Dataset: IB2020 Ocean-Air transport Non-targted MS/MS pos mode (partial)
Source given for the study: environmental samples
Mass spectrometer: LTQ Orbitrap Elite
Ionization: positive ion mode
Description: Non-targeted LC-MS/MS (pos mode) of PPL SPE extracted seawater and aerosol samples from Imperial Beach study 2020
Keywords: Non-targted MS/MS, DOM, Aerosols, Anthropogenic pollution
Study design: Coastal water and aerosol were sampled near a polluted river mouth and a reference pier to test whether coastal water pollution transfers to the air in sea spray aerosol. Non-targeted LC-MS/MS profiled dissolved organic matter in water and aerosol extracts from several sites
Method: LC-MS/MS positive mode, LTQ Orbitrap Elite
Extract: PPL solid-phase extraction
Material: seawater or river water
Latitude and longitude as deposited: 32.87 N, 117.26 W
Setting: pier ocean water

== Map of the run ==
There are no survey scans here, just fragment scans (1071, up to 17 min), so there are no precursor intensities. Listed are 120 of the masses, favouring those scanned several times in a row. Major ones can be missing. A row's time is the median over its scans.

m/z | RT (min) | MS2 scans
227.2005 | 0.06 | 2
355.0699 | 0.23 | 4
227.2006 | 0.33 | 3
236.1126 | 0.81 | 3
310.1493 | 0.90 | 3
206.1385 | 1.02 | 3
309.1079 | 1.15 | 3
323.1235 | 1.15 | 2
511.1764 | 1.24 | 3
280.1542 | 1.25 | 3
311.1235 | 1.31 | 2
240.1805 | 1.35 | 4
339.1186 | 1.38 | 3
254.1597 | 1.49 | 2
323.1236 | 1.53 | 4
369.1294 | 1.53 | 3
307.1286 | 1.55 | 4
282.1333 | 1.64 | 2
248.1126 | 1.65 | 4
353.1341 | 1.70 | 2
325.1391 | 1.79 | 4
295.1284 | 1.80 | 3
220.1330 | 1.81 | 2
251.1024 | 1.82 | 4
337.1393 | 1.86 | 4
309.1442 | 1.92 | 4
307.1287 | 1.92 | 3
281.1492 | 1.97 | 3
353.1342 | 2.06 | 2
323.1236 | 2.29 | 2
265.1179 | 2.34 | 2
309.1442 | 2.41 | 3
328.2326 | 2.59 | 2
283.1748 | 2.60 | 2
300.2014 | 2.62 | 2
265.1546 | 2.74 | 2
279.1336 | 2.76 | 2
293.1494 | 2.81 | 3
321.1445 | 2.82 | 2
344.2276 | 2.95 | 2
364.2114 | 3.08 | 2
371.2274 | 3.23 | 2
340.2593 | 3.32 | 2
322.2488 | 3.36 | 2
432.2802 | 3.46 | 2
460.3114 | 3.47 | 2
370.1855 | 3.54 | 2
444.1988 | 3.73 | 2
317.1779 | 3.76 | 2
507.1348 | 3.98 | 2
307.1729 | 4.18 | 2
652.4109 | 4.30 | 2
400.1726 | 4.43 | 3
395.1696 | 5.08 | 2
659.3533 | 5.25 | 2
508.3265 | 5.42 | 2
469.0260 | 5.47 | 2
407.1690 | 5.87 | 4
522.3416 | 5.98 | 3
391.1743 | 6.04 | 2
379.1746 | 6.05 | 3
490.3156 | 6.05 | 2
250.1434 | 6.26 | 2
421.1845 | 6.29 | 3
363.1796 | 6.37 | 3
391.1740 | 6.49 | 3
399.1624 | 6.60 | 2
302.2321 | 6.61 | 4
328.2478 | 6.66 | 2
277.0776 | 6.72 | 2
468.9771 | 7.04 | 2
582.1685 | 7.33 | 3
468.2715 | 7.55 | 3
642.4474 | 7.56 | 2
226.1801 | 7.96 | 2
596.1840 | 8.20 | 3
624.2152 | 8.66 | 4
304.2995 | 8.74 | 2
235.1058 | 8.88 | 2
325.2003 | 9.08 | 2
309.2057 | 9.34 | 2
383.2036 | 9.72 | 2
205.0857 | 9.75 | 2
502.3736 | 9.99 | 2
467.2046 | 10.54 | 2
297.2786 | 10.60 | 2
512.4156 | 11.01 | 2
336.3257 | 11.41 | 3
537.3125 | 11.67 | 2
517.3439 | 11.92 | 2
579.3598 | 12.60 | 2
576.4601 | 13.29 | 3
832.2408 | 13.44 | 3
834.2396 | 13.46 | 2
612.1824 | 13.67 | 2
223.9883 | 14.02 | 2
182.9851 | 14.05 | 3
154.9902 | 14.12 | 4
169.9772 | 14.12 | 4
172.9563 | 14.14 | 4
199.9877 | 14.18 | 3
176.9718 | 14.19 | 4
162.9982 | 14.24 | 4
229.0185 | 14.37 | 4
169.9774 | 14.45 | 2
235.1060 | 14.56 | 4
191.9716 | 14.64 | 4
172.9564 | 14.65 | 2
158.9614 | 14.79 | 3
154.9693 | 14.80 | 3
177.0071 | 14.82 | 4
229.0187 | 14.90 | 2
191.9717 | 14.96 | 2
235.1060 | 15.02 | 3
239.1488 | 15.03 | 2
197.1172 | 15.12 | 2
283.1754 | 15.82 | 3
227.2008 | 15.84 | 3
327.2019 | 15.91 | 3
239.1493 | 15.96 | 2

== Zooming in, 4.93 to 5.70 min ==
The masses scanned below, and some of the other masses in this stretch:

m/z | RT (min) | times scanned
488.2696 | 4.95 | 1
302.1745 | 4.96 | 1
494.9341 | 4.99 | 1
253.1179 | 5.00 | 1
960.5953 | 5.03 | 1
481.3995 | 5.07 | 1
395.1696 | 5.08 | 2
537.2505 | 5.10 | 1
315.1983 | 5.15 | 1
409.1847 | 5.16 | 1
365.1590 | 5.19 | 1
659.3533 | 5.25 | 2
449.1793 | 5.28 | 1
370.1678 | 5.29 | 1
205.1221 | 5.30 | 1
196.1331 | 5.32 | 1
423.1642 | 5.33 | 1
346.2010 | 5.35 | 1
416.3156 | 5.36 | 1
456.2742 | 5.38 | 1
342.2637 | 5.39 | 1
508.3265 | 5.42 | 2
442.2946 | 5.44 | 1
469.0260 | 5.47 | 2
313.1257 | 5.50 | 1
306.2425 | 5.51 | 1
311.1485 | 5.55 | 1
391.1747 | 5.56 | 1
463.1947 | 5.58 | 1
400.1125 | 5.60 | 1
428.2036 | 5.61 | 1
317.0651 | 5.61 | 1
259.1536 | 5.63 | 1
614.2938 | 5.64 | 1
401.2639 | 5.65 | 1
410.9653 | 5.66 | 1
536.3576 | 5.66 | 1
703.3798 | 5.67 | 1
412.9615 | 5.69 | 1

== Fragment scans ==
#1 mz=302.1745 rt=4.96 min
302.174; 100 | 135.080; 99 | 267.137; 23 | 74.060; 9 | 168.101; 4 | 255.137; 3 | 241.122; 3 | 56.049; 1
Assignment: Peaks explained: 267.137 C18H19O2+, 135.080 C9H11O+, 74.060 C3H8NO+. Ion formula C18H24NO3+; adduct and structure open. Class: Benzene and substituted derivatives.

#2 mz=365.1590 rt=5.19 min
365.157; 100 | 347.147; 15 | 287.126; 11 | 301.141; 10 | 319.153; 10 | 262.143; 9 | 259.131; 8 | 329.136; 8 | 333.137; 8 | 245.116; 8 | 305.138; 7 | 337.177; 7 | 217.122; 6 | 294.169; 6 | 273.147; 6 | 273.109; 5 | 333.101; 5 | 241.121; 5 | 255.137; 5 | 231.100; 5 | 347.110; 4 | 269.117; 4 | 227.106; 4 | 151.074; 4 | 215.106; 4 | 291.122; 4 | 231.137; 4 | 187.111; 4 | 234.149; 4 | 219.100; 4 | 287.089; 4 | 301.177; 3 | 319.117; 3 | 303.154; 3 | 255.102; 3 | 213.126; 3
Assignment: Likely formula C19H24O7 ([M+H]+, ion C19H25O7+).

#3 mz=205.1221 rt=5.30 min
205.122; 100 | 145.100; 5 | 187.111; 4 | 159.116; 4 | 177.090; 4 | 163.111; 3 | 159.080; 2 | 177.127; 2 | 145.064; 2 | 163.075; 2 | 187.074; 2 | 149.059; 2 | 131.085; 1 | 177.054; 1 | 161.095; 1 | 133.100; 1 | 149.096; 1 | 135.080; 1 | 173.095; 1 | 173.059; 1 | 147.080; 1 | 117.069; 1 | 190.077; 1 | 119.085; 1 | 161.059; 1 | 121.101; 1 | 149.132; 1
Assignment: Ion formula C13H17O2+; adduct and structure open.

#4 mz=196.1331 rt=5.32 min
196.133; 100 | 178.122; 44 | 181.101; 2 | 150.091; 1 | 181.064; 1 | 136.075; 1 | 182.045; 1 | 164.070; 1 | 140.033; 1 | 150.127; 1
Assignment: Ion formula C11H18NO2+; adduct and structure open.

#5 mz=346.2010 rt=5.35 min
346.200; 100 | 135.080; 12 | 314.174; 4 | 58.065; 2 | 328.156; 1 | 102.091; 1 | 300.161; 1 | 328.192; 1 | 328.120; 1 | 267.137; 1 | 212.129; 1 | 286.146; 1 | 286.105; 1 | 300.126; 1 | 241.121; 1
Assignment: Assigned product ions: 314.174 C19H24NO3+, 135.080 C9H11O+. Ion formula C20H28NO4+; adduct and structure open.

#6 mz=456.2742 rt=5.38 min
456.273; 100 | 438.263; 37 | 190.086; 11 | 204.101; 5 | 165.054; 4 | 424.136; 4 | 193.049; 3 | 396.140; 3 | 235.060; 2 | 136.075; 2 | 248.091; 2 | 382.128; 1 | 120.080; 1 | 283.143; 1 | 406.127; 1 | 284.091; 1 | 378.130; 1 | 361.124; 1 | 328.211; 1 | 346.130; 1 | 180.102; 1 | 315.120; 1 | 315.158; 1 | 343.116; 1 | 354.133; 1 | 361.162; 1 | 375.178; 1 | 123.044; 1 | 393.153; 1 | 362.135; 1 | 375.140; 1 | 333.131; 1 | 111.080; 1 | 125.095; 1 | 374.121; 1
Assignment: Assigned product ions: 438.263 C27H36NO4+, 204.101 C12H14NO2+, 190.086 C11H12NO2+. Best ion formula, uncertain: C27H38NO5+.

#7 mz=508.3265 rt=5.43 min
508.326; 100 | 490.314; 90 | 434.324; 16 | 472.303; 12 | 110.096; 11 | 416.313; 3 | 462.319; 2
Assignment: Fragment formulas: 490.314 C28H44NO6+, 472.303 C28H42NO5+, 434.324 C26H44NO4+, 110.096 C7H12N+. Ion formula C28H46NO7+; adduct and structure open.

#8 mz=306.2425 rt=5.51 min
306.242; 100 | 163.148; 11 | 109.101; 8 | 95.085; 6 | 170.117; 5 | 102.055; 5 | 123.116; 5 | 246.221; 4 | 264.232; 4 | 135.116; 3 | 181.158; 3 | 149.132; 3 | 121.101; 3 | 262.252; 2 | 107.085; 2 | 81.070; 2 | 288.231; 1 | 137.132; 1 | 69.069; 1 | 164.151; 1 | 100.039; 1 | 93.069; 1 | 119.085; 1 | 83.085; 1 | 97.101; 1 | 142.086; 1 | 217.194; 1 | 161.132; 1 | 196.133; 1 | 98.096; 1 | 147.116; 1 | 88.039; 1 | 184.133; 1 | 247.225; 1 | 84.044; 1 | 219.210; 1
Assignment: Ion formula C19H32NO2+; adduct and structure open.

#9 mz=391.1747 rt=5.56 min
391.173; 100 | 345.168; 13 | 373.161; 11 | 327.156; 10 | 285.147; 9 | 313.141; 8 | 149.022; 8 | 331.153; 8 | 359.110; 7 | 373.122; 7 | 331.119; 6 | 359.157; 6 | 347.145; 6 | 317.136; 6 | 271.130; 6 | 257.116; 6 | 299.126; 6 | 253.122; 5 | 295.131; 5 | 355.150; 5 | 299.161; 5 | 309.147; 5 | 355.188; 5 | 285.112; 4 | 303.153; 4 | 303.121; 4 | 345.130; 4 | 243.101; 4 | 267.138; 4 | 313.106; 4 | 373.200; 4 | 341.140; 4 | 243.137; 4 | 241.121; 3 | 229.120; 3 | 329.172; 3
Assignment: Likely formula C21H26O7 ([M+H]+, ion C21H27O7+).

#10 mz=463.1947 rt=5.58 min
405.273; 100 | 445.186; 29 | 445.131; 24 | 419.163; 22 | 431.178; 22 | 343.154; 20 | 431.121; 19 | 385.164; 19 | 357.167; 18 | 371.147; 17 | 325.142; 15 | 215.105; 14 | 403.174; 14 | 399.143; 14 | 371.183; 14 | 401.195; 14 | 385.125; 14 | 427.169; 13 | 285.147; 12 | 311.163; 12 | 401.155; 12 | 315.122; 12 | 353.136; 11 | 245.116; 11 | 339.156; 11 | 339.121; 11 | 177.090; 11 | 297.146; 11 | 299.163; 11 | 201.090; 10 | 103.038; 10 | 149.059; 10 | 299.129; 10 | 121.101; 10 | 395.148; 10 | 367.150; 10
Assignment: Low-mass fragments fit 121.101 C9H13+, 103.038 C4H7O3+.

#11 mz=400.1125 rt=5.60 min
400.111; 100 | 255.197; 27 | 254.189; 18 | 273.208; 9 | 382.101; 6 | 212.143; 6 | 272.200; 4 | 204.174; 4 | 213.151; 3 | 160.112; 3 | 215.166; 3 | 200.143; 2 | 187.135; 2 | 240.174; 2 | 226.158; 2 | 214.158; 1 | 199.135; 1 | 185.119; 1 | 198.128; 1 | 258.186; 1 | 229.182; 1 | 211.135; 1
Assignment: Precursor loses H2O to 382.101. Low-mass fragments fit 160.112 C11H14N+.

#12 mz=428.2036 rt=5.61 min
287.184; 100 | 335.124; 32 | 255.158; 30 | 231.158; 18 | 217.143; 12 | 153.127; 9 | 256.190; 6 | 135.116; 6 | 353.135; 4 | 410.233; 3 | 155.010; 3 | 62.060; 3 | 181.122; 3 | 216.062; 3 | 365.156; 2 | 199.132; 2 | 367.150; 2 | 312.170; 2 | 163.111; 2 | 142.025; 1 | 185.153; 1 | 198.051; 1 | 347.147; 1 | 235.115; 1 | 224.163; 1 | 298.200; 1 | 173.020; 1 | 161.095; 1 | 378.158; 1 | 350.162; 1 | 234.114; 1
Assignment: Ion formula C17H35NO9P+; adduct and structure open. Class: Glycerophospholipids.

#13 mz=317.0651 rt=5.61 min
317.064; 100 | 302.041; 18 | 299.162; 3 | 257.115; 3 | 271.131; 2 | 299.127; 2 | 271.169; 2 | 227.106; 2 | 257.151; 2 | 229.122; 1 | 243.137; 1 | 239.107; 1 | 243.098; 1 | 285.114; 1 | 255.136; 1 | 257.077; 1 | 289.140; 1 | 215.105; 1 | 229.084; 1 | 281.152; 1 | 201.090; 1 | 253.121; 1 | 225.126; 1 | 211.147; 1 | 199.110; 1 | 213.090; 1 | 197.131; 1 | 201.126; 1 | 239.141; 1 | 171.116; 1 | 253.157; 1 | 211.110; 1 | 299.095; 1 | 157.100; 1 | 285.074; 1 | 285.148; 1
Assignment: Ion formula C16H13O7+; adduct and structure open.

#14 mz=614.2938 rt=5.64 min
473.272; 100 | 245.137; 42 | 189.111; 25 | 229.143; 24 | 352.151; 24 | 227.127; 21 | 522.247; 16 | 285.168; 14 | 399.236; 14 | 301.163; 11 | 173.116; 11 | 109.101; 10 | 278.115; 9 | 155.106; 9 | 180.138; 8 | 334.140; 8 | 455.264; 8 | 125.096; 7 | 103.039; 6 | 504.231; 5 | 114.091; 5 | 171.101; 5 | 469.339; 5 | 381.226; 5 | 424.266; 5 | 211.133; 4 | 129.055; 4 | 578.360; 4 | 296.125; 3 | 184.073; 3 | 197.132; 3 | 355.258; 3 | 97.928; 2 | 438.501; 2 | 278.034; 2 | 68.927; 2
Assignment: Precursor loses C2H8NO4P to 473.272. Likely formula C26H48NO13P ([M+H]+, ion C26H49NO13P+).

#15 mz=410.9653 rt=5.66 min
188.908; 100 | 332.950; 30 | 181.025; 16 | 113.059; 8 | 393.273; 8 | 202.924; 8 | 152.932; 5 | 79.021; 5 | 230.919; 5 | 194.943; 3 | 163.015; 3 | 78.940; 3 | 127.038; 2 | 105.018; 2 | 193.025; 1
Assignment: Reads as inorganic or metal-containing ion.

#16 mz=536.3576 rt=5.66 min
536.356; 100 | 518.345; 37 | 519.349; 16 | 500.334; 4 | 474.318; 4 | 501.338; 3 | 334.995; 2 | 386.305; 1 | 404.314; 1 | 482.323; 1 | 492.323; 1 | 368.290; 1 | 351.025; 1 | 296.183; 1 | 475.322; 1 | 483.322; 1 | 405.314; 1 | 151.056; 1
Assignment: Precursor loses H2O to 518.345, 2 H2O to 500.334. Best ion formula, uncertain: C30H50NO7+.

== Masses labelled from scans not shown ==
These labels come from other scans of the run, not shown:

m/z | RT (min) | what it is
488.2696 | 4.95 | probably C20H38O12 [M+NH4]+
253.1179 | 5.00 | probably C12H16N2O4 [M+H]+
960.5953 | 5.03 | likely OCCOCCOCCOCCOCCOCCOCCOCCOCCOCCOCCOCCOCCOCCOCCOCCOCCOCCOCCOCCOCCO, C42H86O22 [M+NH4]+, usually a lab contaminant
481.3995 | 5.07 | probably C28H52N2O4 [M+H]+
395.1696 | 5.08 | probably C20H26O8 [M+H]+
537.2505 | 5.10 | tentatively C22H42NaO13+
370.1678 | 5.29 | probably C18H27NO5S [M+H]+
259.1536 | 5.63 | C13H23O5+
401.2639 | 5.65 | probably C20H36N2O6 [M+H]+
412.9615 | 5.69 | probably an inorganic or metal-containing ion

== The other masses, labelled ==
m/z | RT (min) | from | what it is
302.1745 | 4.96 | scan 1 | C18H24NO3+
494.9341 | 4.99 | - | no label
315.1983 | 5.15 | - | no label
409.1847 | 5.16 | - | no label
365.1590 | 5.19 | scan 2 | probably C19H24O7 [M+H]+
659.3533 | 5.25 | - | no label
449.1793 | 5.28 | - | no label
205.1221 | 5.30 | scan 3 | C13H17O2+
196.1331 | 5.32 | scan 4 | C11H18NO2+
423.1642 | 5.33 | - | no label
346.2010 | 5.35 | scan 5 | C20H28NO4+
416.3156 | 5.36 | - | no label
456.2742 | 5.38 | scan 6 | tentatively C27H38NO5+
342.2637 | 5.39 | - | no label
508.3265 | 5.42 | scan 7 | C28H46NO7+
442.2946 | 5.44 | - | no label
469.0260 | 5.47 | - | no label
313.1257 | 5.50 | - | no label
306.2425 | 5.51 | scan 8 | C19H32NO2+
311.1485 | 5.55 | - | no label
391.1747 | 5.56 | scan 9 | probably C21H26O7 [M+H]+
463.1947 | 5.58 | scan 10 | no label
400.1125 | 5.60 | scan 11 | no label
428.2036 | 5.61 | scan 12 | C17H35NO9P+
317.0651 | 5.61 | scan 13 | C16H13O7+
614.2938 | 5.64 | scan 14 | probably C26H48NO13P [M+H]+
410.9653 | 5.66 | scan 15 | probably an inorganic or metal-containing ion
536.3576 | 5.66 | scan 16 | tentatively C30H50NO7+
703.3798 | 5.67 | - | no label